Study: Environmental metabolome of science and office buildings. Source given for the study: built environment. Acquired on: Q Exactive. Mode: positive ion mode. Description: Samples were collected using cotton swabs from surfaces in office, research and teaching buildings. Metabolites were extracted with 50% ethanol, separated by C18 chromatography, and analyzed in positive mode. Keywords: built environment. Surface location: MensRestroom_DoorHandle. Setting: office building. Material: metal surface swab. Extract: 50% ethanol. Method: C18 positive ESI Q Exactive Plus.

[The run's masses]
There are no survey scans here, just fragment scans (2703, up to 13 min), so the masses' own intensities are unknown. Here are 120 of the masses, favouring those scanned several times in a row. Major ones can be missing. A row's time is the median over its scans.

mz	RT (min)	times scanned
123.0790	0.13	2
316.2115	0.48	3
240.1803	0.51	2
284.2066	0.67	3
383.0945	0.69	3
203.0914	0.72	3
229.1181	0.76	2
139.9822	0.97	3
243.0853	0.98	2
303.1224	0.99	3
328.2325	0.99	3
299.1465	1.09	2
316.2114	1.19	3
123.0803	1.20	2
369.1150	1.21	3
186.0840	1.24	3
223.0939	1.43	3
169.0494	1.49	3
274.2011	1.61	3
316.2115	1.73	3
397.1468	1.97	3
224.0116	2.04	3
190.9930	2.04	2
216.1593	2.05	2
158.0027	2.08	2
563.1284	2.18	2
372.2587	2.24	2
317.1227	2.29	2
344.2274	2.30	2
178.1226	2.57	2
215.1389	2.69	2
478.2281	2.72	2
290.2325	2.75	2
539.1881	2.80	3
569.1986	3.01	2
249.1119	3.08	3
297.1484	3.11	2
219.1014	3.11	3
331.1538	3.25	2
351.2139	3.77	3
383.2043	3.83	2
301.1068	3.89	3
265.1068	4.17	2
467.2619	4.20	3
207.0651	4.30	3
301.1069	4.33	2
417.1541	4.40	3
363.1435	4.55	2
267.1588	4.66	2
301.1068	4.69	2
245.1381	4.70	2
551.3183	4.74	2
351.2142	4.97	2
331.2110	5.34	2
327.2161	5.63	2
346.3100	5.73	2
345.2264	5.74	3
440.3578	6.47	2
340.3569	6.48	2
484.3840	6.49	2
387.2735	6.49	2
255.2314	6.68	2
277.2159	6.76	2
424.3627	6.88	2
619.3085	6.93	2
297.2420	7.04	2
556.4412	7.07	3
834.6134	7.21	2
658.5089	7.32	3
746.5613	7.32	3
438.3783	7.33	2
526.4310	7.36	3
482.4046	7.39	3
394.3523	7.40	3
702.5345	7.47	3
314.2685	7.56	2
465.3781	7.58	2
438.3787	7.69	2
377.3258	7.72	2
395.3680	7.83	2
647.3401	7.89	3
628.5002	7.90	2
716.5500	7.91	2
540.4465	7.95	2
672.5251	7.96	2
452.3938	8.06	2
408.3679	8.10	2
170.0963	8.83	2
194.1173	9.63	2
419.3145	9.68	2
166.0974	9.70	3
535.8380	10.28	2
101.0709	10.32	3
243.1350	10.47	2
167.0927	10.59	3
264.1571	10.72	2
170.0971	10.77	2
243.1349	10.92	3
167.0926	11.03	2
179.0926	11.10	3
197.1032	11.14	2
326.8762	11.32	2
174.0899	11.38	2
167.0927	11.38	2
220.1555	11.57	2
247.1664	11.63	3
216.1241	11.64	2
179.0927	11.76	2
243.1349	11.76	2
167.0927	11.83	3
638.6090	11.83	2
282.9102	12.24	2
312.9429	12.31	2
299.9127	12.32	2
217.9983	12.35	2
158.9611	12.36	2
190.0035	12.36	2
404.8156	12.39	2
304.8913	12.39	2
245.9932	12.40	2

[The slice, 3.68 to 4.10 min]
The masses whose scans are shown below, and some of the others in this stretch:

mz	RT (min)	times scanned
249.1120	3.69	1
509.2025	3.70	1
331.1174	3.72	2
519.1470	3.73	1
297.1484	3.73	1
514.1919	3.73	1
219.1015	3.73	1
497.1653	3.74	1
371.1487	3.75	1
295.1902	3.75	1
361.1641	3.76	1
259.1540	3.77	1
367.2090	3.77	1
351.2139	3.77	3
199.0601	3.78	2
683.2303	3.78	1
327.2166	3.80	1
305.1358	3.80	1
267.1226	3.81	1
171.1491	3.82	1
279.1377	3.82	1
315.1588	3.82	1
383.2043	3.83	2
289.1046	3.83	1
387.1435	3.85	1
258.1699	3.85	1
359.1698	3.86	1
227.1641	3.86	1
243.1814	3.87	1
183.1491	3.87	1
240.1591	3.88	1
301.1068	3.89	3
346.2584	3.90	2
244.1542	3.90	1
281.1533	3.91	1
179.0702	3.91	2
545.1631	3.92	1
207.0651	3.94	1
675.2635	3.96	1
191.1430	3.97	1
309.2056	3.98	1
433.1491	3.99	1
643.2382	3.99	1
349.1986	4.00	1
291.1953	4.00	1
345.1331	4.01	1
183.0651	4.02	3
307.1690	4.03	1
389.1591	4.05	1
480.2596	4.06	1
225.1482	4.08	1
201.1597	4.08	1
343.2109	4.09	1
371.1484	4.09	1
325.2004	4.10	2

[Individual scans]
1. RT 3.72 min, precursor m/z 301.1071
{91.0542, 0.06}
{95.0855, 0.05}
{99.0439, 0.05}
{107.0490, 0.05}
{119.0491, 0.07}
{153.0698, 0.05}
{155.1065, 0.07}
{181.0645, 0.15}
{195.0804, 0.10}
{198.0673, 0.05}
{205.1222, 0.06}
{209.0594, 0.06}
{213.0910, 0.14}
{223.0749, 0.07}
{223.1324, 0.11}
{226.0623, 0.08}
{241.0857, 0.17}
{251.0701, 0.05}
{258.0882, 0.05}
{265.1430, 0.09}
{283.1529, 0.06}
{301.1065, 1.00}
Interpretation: C17H17O5+; most likely C17H16O5 as [M+H]+. No structure assigned. Estimated probability 0.79.
Fragment ions: m/z 91.0542 C7H7+; m/z 95.0855 C7H11+; m/z 99.0439 C5H7O2+; m/z 107.0490 C7H7O+; m/z 119.0491 C8H7O+; m/z 153.0698 C12H9+; m/z 181.0645 C13H9O+; m/z 195.0804 C14H11O+; m/z 198.0673 C13H10O2+•; m/z 209.0594 C14H9O2+; m/z 213.0910 C14H13O2+; m/z 223.0749 C15H11O2+; m/z 226.0623 C14H10O3+•; m/z 241.0857 C15H13O3+; m/z 251.0701 C16H11O3+; m/z 258.0882 C15H14O4+•; m/z 301.1065 C17H17O5+ (precursor)
Structure candidates for C17H16O5 [M+H]+, most likely first: 0.23 COc1cc(C=Cc2cc(C=O)c(O)c(OC)c2)ccc1O; 0.03 COc1cc(C=Cc2cc(C=O)cc(OC)c2O)ccc1O (in silico); 0.74 other

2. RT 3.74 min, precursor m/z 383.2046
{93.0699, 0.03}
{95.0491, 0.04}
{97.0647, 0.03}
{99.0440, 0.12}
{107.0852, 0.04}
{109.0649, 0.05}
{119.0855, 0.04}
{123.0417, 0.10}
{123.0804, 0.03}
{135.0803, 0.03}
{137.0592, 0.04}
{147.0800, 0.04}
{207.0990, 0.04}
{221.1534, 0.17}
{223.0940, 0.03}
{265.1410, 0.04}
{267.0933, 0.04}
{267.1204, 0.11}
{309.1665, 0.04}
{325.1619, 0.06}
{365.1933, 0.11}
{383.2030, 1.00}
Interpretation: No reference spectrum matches. Ranked ion formulas (unconfirmed): C18H32NaO7+ 0.28. Losses from the precursor: H2O to 365.1933. By mass alone: 135.0803 C9H11O+, 123.0804 C8H11O+, 119.0855 C9H11+, 109.0649 C7H9O+, 107.0852 C8H11+, 99.0440 C5H7O2+, 97.0647 C6H9O+, 95.0491 C6H7O+, 93.0699 C7H9+.

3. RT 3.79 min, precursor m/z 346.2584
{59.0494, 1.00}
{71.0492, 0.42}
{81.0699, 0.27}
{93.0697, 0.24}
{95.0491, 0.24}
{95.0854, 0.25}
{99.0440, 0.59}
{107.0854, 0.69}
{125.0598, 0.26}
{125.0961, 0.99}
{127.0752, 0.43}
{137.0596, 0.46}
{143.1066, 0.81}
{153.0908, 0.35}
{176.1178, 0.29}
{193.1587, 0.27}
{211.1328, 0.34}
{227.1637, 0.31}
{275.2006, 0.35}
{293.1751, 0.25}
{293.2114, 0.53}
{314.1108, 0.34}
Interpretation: C18H36NO5+; most likely C18H32O5 as [M+NH4]+. No structure assigned. Estimated probability 0.92.
Fragment ions: m/z 59.0494 C3H7O+; m/z 71.0492 C4H7O+; m/z 81.0699 C6H9+; m/z 93.0697 C7H9+; m/z 95.0491 C6H7O+; m/z 95.0854 C7H11+; m/z 99.0440 C5H7O2+; m/z 107.0854 C8H11+; m/z 125.0598 C7H9O2+; m/z 125.0961 C8H13O+; m/z 127.0752 C7H11O2+; m/z 137.0596 C8H9O2+; m/z 143.1066 C8H15O2+; m/z 153.0908 C9H13O2+; m/z 227.1637 C13H23O3+; m/z 275.2006 C18H27O2+; m/z 293.2114 C18H29O3+

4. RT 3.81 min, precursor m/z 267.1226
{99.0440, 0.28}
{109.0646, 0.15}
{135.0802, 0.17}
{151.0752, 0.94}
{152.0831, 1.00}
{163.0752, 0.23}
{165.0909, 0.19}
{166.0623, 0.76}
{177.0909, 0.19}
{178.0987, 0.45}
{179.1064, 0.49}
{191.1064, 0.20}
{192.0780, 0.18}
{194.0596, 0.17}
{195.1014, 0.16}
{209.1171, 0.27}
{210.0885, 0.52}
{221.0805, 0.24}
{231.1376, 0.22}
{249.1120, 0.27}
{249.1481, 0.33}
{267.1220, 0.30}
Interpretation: Ion formula C14H19O5+; adduct and structure open. Estimated probability 0.97.
Fragment ions: m/z 99.0440 C5H7O2+; m/z 109.0646 C7H9O+; m/z 135.0802 C9H11O+; m/z 151.0752 C9H11O2+; m/z 152.0831 C9H12O2+•; m/z 163.0752 C10H11O2+; m/z 165.0909 C10H13O2+; m/z 166.0623 C9H10O3+•; m/z 177.0909 C11H13O2+; m/z 178.0987 C11H14O2+•; m/z 179.1064 C11H15O2+; m/z 191.1064 C12H15O2+; m/z 192.0780 C11H12O3+•; m/z 195.1014 C11H15O3+; m/z 209.1171 C12H17O3+; m/z 210.0885 C11H14O4+•; m/z 221.0805 C12H13O4+; m/z 249.1120 C14H17O4+; m/z 267.1220 C14H19O5+ (precursor)

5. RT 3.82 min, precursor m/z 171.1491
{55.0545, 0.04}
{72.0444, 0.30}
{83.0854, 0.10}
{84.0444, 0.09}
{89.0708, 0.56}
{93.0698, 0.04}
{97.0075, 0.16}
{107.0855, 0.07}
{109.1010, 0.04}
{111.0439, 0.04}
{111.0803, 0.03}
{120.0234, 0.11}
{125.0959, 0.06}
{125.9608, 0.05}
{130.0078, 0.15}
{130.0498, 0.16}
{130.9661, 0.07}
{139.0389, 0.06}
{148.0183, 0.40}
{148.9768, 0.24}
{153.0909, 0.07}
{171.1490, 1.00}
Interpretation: Tentatively 3-Cyclohexyl-1,1-dimethylurea, CN(C)C(=O)NC1CCCCC1 or a related isomer (C9H18N2O, [M+H]+).

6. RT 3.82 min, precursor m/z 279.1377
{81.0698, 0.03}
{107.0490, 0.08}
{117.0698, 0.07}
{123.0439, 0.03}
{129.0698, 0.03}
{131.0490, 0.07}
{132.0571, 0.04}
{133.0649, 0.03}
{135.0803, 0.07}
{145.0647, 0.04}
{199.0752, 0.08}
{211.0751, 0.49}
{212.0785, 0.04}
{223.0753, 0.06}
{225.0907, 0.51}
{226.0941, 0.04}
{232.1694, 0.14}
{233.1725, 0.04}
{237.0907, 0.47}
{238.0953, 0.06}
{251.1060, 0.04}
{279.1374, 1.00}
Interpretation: Ion formula C19H19O2+; adduct and structure open. Estimated probability 0.96.
Fragment ions: m/z 81.0698 C6H9+; m/z 107.0490 C7H7O+; m/z 117.0698 C9H9+; m/z 123.0439 C7H7O2+; m/z 129.0698 C10H9+; m/z 131.0490 C9H7O+; m/z 133.0649 C9H9O+; m/z 135.0803 C9H11O+; m/z 145.0647 C10H9O+; m/z 199.0752 C13H11O2+; m/z 211.0751 C14H11O2+; m/z 223.0753 C15H11O2+; m/z 225.0907 C15H13O2+; m/z 237.0907 C16H13O2+; m/z 251.1060 C17H15O2+; m/z 279.1374 C19H19O2+ (precursor)

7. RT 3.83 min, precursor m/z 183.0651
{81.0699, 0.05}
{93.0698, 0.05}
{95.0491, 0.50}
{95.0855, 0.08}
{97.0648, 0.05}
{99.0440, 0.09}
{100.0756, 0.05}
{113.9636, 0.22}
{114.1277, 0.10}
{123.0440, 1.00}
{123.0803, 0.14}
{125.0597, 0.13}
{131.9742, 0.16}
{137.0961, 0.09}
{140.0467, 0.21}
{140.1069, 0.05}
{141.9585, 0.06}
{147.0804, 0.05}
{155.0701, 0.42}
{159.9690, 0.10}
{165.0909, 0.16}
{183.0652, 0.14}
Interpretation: C9H11O4+; most likely C9H10O4 as [M+H]+. No structure assigned. Estimated probability 0.93.
Fragment ions: m/z 81.0699 C6H9+; m/z 93.0698 C7H9+; m/z 95.0491 C6H7O+; m/z 95.0855 C7H11+; m/z 97.0648 C6H9O+; m/z 99.0440 C5H7O2+; m/z 123.0440 C7H7O2+; m/z 125.0597 C7H9O2+; m/z 140.0467 C7H8O3+•; m/z 155.0701 C8H11O3+; m/z 183.0652 C9H11O4+ (precursor)
Structure candidates for C9H10O4 [M+H]+, most likely first: 0.28 Syringaldehyde, COc1cc(C=O)cc(OC)c1O; 0.03 5-hydroxy-2,4-dimethoxybenzaldehyde, COc1cc(OC)c(C=O)cc1O; 0.03 4-hydroxy-2,5-dimethoxybenzaldehyde, COc1cc(C=O)c(OC)cc1O; 0.66 other

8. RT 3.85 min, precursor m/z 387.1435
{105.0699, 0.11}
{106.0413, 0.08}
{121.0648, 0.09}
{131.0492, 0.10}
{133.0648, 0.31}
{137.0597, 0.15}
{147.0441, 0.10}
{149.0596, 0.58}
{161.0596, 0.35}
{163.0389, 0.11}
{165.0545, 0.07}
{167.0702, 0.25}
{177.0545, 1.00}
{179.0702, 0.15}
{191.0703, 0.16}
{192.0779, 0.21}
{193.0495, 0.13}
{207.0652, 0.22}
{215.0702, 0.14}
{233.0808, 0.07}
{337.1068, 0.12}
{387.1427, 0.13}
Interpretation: Ion formula C21H23O7+; adduct and structure open. Estimated probability 1.00.
Fragment ions: m/z 105.0699 C8H9+; m/z 121.0648 C8H9O+; m/z 131.0492 C9H7O+; m/z 133.0648 C9H9O+; m/z 137.0597 C8H9O2+; m/z 147.0441 C9H7O2+; m/z 149.0596 C9H9O2+; m/z 161.0596 C10H9O2+; m/z 163.0389 C9H7O3+; m/z 165.0545 C9H9O3+; m/z 167.0702 C9H11O3+; m/z 177.0545 C10H9O3+; m/z 179.0702 C10H11O3+; m/z 191.0703 C11H11O3+; m/z 192.0779 C11H12O3+•; m/z 193.0495 C10H9O4+; m/z 207.0652 C11H11O4+; m/z 215.0702 C13H11O3+; m/z 233.0808 C13H13O4+; m/z 337.1068 C20H17O5+; m/z 387.1427 C21H23O7+ (precursor)

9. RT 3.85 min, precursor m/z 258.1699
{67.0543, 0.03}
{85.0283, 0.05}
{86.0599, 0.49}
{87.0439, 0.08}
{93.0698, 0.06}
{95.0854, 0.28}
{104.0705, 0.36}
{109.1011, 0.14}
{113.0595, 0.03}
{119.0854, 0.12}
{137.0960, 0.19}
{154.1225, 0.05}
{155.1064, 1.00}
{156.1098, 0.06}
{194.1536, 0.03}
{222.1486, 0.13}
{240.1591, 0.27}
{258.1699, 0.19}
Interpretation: C13H24NO4+; most likely C13H23NO4 as [M+H]+. No structure assigned. Estimated probability 0.89.
Fragment ions: m/z 85.0283 C4H5O2+; m/z 86.0599 C4H8NO+; m/z 87.0439 C4H7O2+; m/z 93.0698 C7H9+; m/z 95.0854 C7H11+; m/z 104.0705 C4H10NO2+; m/z 109.1011 C8H13+; m/z 119.0854 C9H11+; m/z 137.0960 C9H13O+; m/z 154.1225 C9H16NO+; m/z 155.1064 C9H15O2+; m/z 222.1486 C13H20NO2+; m/z 240.1591 C13H22NO3+; m/z 258.1699 C13H24NO4+ (precursor)

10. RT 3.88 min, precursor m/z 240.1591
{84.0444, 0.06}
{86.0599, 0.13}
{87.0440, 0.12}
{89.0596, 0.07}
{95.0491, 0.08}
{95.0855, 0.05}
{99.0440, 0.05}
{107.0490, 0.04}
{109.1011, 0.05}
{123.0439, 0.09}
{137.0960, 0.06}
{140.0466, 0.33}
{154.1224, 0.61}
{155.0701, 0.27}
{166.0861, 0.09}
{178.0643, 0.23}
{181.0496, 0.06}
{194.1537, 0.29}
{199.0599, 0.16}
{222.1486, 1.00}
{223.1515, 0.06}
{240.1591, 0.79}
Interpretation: Comes out with scan 9, and the two masses fit one molecule, C13H23NO4, as [M+H]+ there and [M+H-H2O]+ here. That would make the ion C13H22NO3+.
Fragment ions: m/z 84.0444 C4H6NO+; m/z 86.0599 C4H8NO+; m/z 87.0440 C4H7O2+; m/z 95.0491 C6H7O+; m/z 95.0855 C7H11+; m/z 99.0440 C5H7O2+; m/z 107.0490 C7H7O+; m/z 109.1011 C8H13+; m/z 123.0439 C7H7O2+; m/z 137.0960 C9H13O+; m/z 140.0466 C7H8O3+•; m/z 154.1224 C9H16NO+; m/z 155.0701 C8H11O3+; m/z 166.0861 C9H12NO2+; m/z 194.1537 C12H20NO+; m/z 222.1486 C13H20NO2+; m/z 240.1591 C13H22NO3+ (precursor)

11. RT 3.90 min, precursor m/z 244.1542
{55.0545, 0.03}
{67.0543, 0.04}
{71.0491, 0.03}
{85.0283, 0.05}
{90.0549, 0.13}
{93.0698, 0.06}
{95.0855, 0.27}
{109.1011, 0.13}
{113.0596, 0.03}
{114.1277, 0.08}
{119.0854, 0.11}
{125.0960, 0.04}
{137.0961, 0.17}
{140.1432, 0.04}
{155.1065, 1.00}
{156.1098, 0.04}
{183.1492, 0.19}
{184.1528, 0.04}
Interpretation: Ion formula C12H22NO4+; adduct and structure open. Estimated probability 1.00.
Fragment ions: m/z 85.0283 C4H5O2+; m/z 90.0549 C3H8NO2+; m/z 93.0698 C7H9+; m/z 95.0855 C7H11+; m/z 109.1011 C8H13+; m/z 114.1277 C7H16N+; m/z 119.0854 C9H11+; m/z 137.0961 C9H13O+; m/z 140.1432 C9H18N+; m/z 155.1065 C9H15O2+

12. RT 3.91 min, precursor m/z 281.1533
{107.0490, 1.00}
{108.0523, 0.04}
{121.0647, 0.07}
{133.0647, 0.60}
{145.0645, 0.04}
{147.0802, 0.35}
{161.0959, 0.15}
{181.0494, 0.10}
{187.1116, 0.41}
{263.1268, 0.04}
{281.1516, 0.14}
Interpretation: Ion formula C19H21O2+; adduct and structure open. Estimated probability 0.98.
Fragment ions: m/z 107.0490 C7H7O+; m/z 121.0647 C8H9O+; m/z 133.0647 C9H9O+; m/z 145.0645 C10H9O+; m/z 147.0802 C10H11O+; m/z 161.0959 C11H13O+; m/z 187.1116 C13H15O+; m/z 281.1516 C19H21O2+ (precursor)

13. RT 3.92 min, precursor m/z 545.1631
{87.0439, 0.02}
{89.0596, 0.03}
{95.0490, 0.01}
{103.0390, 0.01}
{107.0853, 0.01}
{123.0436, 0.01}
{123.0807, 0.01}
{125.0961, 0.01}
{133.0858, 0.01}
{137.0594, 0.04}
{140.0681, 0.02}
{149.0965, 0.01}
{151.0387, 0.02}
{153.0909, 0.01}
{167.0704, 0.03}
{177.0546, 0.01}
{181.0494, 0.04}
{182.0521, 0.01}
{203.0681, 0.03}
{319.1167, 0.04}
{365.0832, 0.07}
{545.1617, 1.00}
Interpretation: Ion formula probably C25H30NaO12+. Estimated probability 0.72.
Fragment ions: m/z 87.0439 C4H7O2+; m/z 89.0596 C4H9O2+; m/z 95.0490 C6H7O+; m/z 103.0390 C4H7O3+; m/z 107.0853 C8H11+; m/z 123.0436 C7H7O2+; m/z 123.0807 C8H11O+; m/z 125.0961 C8H13O+; m/z 133.0858 C6H13O3+; m/z 137.0594 C8H9O2+; m/z 149.0965 C10H13O+; m/z 151.0387 C8H7O3+; m/z 153.0909 C9H13O2+; m/z 167.0704 C9H11O3+; m/z 177.0546 C10H9O3+; m/z 181.0494 C9H9O4+; m/z 203.0681 C10H12NaO3+; m/z 319.1167 C17H19O6+; m/z 365.0832 C15H18NaO9+; m/z 545.1617 C25H30NaO12+ (precursor)

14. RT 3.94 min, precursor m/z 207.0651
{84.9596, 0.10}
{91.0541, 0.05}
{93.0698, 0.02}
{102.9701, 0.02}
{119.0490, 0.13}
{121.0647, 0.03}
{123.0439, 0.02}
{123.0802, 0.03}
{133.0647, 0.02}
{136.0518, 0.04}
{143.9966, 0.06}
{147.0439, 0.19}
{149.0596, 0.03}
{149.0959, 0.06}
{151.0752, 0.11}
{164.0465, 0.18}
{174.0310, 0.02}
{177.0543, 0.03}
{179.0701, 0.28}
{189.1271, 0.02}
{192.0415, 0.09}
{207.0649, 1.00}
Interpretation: Ion formula C11H11O4+; adduct and structure open. Estimated probability 1.00.
Fragment ions: m/z 91.0541 C7H7+; m/z 93.0698 C7H9+; m/z 119.0490 C8H7O+; m/z 121.0647 C8H9O+; m/z 123.0439 C7H7O2+; m/z 123.0802 C8H11O+; m/z 133.0647 C9H9O+; m/z 136.0518 C8H8O2+•; m/z 147.0439 C9H7O2+; m/z 149.0596 C9H9O2+; m/z 151.0752 C9H11O2+; m/z 164.0465 C9H8O3+•; m/z 177.0543 C10H9O3+; m/z 179.0701 C10H11O3+; m/z 192.0415 C10H8O4+•; m/z 207.0649 C11H11O4+ (precursor)

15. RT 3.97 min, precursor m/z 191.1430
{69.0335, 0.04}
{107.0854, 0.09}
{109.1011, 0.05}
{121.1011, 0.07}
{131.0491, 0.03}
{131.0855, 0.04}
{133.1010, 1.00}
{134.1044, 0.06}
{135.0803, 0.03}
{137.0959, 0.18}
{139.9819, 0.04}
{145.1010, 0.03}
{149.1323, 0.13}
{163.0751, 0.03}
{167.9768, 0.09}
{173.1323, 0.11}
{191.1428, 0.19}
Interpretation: Ion formula C13H19O+; adduct and structure open. Estimated probability 1.00.
Fragment ions: m/z 69.0335 C4H5O+; m/z 107.0854 C8H11+; m/z 109.1011 C8H13+; m/z 121.1011 C9H13+; m/z 131.0855 C10H11+; m/z 133.1010 C10H13+; m/z 137.0959 C9H13O+; m/z 149.1323 C11H17+; m/z 173.1323 C13H17+; m/z 191.1428 C13H19O+ (precursor)

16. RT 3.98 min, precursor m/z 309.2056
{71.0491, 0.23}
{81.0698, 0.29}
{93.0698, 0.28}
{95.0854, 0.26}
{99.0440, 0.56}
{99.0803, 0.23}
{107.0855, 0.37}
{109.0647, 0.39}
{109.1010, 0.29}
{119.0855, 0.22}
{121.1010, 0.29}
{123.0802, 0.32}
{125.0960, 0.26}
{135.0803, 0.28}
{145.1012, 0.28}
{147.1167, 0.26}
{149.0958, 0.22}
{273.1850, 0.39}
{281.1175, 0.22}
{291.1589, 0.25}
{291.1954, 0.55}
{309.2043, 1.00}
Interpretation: Ion formula C18H29O4+; adduct and structure open. Estimated probability 1.00.
Fragment ions: m/z 71.0491 C4H7O+; m/z 81.0698 C6H9+; m/z 93.0698 C7H9+; m/z 95.0854 C7H11+; m/z 99.0440 C5H7O2+; m/z 99.0803 C6H11O+; m/z 107.0855 C8H11+; m/z 109.0647 C7H9O+; m/z 109.1010 C8H13+; m/z 119.0855 C9H11+; m/z 121.1010 C9H13+; m/z 123.0802 C8H11O+; m/z 125.0960 C8H13O+; m/z 135.0803 C9H11O+; m/z 145.1012 C11H13+; m/z 147.1167 C11H15+; m/z 149.0958 C10H13O+; m/z 273.1850 C18H25O2+; m/z 291.1954 C18H27O3+; m/z 309.2043 C18H29O4+ (precursor)

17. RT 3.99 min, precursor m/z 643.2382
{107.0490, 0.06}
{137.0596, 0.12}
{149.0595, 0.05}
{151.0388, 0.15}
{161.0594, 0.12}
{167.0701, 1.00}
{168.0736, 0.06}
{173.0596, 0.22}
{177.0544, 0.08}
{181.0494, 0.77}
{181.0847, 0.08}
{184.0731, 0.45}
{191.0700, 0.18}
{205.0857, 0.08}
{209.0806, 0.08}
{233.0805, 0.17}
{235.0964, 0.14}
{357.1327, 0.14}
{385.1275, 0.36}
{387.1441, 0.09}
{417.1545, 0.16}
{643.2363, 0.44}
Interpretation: Formula C33H38O13, ion [M+H]+. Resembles HDPP-syringaresinol (C(O)C(Oc1c(OC)cc(C2OCC3C(c4cc(OC)c(O)c(OC)c4)OCC23)cc1OC)C(=O)c1cc(OC)c(O)c(OC)c1) but not peak for peak; possibly an isomer.
Fragment ions: m/z 107.0490 C7H7O+; m/z 137.0596 C8H9O2+; m/z 149.0595 C9H9O2+; m/z 151.0388 C8H7O3+; m/z 161.0594 C10H9O2+; m/z 167.0701 C9H11O3+; m/z 173.0596 C11H9O2+; m/z 181.0494 C9H9O4+; m/z 191.0700 C11H11O3+; m/z 205.0857 C12H13O3+; m/z 209.0806 C11H13O4+; m/z 233.0805 C13H13O4+; m/z 235.0964 C13H15O4+; m/z 357.1327 C20H21O6+; m/z 385.1275 C21H21O7+; m/z 417.1545 C22H25O8+; m/z 643.2363 C33H39O13+ (precursor)

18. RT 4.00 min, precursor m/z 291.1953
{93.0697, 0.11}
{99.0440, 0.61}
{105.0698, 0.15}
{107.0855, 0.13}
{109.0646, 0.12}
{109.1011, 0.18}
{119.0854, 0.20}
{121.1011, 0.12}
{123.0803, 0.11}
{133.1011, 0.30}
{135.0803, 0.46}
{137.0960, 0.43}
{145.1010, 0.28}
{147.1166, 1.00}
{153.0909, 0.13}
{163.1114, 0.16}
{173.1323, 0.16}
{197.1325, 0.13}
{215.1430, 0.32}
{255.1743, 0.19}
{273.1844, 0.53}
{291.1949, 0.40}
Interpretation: Ion formula C18H27O3+; adduct and structure open. Estimated probability 1.00.
Fragment ions: m/z 93.0697 C7H9+; m/z 99.0440 C5H7O2+; m/z 105.0698 C8H9+; m/z 107.0855 C8H11+; m/z 109.0646 C7H9O+; m/z 109.1011 C8H13+; m/z 119.0854 C9H11+; m/z 121.1011 C9H13+; m/z 123.0803 C8H11O+; m/z 133.1011 C10H13+; m/z 135.0803 C9H11O+; m/z 137.0960 C9H13O+; m/z 145.1010 C11H13+; m/z 147.1166 C11H15+; m/z 153.0909 C9H13O2+; m/z 163.1114 C11H15O+; m/z 173.1323 C13H17+; m/z 197.1325 C15H17+; m/z 215.1430 C15H19O+; m/z 255.1743 C18H23O+; m/z 273.1844 C18H25O2+; m/z 291.1949 C18H27O3+ (precursor)

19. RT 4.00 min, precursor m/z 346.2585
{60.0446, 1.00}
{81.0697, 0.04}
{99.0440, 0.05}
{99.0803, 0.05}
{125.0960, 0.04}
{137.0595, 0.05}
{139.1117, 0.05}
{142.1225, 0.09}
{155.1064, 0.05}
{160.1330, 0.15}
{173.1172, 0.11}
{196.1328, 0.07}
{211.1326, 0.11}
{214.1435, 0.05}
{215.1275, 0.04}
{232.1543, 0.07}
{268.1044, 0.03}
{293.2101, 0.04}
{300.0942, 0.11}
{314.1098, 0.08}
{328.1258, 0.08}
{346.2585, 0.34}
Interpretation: Ion formula probably C18H36NO5+. This scan alone may not settle the call. Estimated probability 0.75.
Fragment ions: m/z 60.0446 C2H6NO+; m/z 99.0440 C5H7O2+; m/z 99.0803 C6H11O+; m/z 125.0960 C8H13O+; m/z 137.0595 C8H9O2+; m/z 139.1117 C9H15O+; m/z 142.1225 C8H16NO+; m/z 155.1064 C9H15O2+; m/z 160.1330 C8H18NO2+; m/z 173.1172 C9H17O3+; m/z 214.1435 C11H20NO3+; m/z 215.1275 C11H19O4+; m/z 232.1543 C11H22NO4+; m/z 293.2101 C18H29O3+; m/z 346.2585 C18H36NO5+ (precursor)

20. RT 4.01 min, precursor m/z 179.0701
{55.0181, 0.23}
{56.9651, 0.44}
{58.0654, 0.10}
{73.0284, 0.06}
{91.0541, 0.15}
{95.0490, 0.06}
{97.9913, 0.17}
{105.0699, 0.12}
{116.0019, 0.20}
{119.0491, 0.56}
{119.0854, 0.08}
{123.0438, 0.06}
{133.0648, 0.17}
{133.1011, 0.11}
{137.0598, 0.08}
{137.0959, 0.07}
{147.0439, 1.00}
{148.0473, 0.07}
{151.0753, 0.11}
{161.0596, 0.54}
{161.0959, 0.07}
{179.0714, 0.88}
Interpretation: Formula C10H10O3, ion [M+H]+. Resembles Coniferyl aldehyde (COc1cc(C=CC=O)ccc1O) but not peak for peak; possibly an isomer.
Fragment ions: m/z 55.0181 C3H3O+; m/z 91.0541 C7H7+; m/z 95.0490 C6H7O+; m/z 105.0699 C8H9+; m/z 119.0491 C8H7O+; m/z 123.0438 C7H7O2+; m/z 133.0648 C9H9O+; m/z 137.0598 C8H9O2+; m/z 147.0439 C9H7O2+; m/z 151.0753 C9H11O2+; m/z 161.0596 C10H9O2+; m/z 179.0714 C10H11O3+ (precursor)

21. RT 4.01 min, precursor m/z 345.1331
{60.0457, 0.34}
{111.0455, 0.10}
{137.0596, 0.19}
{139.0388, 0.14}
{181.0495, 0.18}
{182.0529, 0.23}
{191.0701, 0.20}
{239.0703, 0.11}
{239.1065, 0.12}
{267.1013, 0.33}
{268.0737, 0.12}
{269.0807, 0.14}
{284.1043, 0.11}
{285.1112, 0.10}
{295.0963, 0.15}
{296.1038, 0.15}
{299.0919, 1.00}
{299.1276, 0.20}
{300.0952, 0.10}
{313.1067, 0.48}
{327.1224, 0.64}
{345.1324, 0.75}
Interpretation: C19H21O6+; most likely C19H20O6 as [M+H]+. No structure assigned. Estimated probability 0.95.
Fragment ions: m/z 137.0596 C8H9O2+; m/z 139.0388 C7H7O3+; m/z 181.0495 C9H9O4+; m/z 191.0701 C11H11O3+; m/z 239.0703 C15H11O3+; m/z 239.1065 C16H15O2+; m/z 267.1013 C17H15O3+; m/z 268.0737 C16H12O4+•; m/z 269.0807 C16H13O4+; m/z 284.1043 C17H16O4+•; m/z 285.1112 C17H17O4+; m/z 295.0963 C18H15O4+; m/z 296.1038 C18H16O4+•; m/z 299.0919 C17H15O5+; m/z 299.1276 C18H19O4+; m/z 313.1067 C18H17O5+; m/z 327.1224 C19H19O5+; m/z 345.1324 C19H21O6+ (precursor)

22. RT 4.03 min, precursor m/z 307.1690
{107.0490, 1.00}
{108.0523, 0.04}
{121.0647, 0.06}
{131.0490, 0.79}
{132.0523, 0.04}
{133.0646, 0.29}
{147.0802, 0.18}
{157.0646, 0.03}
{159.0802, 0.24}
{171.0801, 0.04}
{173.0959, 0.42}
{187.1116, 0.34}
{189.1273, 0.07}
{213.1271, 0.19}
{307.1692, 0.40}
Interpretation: Ion formula C21H23O2+; adduct and structure open. Estimated probability 0.98.
Fragment ions: m/z 107.0490 C7H7O+; m/z 121.0647 C8H9O+; m/z 131.0490 C9H7O+; m/z 133.0646 C9H9O+; m/z 147.0802 C10H11O+; m/z 159.0802 C11H11O+; m/z 173.0959 C12H13O+; m/z 187.1116 C13H15O+; m/z 189.1273 C13H17O+; m/z 213.1271 C15H17O+; m/z 307.1692 C21H23O2+ (precursor)

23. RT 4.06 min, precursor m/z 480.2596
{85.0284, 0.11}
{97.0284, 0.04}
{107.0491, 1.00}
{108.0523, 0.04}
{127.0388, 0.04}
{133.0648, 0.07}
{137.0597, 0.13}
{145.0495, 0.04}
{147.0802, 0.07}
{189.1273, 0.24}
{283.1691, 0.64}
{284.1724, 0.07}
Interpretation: Putatively 2-[1,7-bis(4-hydroxyphenyl)heptan-3-yloxy]-6-(hydroxymethyl)oxane-3,4,5-triol (C25H34O8, [M+NH4]+): OCC1OC(OC(CCCCc2ccc(O)cc2)CCc2ccc(O)cc2)C(O)C(O)C1O No standard was run, so an isomer is possible.
Fragment ions: m/z 85.0284 C4H5O2+; m/z 97.0284 C5H5O2+; m/z 107.0491 C7H7O+; m/z 127.0388 C6H7O3+; m/z 133.0648 C9H9O+; m/z 145.0495 C6H9O4+; m/z 147.0802 C10H11O+; m/z 189.1273 C13H17O+; m/z 283.1691 C19H23O2+

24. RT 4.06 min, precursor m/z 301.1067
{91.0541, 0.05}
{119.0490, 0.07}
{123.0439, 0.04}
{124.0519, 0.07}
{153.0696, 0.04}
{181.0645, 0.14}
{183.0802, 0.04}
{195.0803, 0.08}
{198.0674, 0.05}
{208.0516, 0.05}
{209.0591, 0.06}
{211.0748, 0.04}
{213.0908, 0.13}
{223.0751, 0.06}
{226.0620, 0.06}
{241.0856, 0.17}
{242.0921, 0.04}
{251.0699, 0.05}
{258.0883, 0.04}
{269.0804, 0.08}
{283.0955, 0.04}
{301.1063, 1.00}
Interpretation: Ion formula C17H17O5+; adduct and structure open. Estimated probability 1.00.
Fragment ions: m/z 91.0541 C7H7+; m/z 119.0490 C8H7O+; m/z 123.0439 C7H7O2+; m/z 124.0519 C7H8O2+•; m/z 153.0696 C12H9+; m/z 181.0645 C13H9O+; m/z 183.0802 C13H11O+; m/z 195.0803 C14H11O+; m/z 198.0674 C13H10O2+•; m/z 208.0516 C14H8O2+•; m/z 209.0591 C14H9O2+; m/z 211.0748 C14H11O2+; m/z 213.0908 C14H13O2+; m/z 223.0751 C15H11O2+; m/z 226.0620 C14H10O3+•; m/z 241.0856 C15H13O3+; m/z 251.0699 C16H11O3+; m/z 258.0883 C15H14O4+•; m/z 269.0804 C16H13O4+; m/z 283.0955 C17H15O4+; m/z 301.1063 C17H17O5+ (precursor)

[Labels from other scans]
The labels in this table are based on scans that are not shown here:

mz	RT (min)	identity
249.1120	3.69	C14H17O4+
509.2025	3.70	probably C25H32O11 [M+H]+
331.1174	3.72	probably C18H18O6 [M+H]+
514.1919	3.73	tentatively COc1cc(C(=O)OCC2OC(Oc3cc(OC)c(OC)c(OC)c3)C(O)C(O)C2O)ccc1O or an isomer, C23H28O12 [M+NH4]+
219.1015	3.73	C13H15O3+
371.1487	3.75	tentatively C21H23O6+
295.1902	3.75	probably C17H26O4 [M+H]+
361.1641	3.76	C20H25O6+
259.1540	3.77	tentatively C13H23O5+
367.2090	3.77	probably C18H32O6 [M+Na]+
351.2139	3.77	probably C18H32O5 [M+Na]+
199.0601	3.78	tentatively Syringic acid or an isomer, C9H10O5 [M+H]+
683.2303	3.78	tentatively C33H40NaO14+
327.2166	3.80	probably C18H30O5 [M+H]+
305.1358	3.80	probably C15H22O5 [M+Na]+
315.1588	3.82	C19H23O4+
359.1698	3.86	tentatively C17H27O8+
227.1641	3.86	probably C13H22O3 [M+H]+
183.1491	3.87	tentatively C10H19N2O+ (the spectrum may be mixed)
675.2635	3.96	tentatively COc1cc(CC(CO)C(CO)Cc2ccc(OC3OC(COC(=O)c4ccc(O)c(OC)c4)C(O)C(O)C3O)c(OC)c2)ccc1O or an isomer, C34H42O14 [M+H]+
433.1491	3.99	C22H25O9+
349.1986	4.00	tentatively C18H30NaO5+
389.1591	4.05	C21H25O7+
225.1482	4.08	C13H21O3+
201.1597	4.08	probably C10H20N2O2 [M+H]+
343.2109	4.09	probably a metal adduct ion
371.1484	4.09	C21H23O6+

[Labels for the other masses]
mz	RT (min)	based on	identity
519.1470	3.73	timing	probably [M+Na]+ of the molecule that gives 514.1919 (C23H28O12)
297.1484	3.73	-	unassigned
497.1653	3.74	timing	probably [M+H]+ of the molecule that gives 514.1919 (C23H28O12)
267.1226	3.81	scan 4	C14H19O5+
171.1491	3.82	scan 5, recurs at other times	tentatively 3-Cyclohexyl-1,1-dimethylurea or an isomer, C9H18N2O [M+H]+ (perhaps background, or a peak's tail)
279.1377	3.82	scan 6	C19H19O2+
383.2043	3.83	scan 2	unassigned
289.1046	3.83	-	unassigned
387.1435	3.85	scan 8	C21H23O7+
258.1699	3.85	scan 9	probably C13H23NO4 [M+H]+
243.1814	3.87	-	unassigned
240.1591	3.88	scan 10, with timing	probably [M+H-H2O]+ of the molecule that gives 258.1699 (C13H23NO4)
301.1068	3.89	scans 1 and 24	probably C17H16O5 [M+H]+
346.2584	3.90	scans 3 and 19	probably C18H32O5 [M+NH4]+
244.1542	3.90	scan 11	C12H22NO4+
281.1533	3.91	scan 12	C19H21O2+
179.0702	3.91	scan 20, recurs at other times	tentatively Coniferyl aldehyde or an isomer, C10H10O3 [M+H]+ (perhaps background, or a peak's tail)
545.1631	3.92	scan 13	tentatively C25H30NaO12+
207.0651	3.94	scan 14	C11H11O4+
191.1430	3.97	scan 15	C13H19O+
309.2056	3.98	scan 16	C18H29O4+
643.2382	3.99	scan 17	tentatively HDPP-syringaresinol or an isomer, C33H38O13 [M+H]+
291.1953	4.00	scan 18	C18H27O3+
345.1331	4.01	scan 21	probably C19H20O6 [M+H]+
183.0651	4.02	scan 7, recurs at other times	probably C9H10O4 [M+H]+ (perhaps background, or a peak's tail)
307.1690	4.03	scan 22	C21H23O2+
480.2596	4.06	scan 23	putatively 2-[1,7-bis(4-hydroxyphenyl)heptan-3-yloxy]-6-(hydroxymethyl)oxane-3,4,5-triol or an isomer, C25H34O8 [M+NH4]+
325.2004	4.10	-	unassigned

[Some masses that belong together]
- At 3.73 min, 3 masses probably come from one molecule, tentatively COc1cc(C(=O)OCC2OC(Oc3cc(OC)c(OC)c(OC)c3)C(O)C(O)C2O)ccc1O or an isomer (C23H28O12): 514.1919 [M+NH4]+, 497.1653 [M+H]+ and 519.1470 [M+Na]+.
- At 3.85 min, 2 masses probably come from one molecule, C13H23NO4: 258.1699 [M+H]+ and 240.1591 [M+H-H2O]+.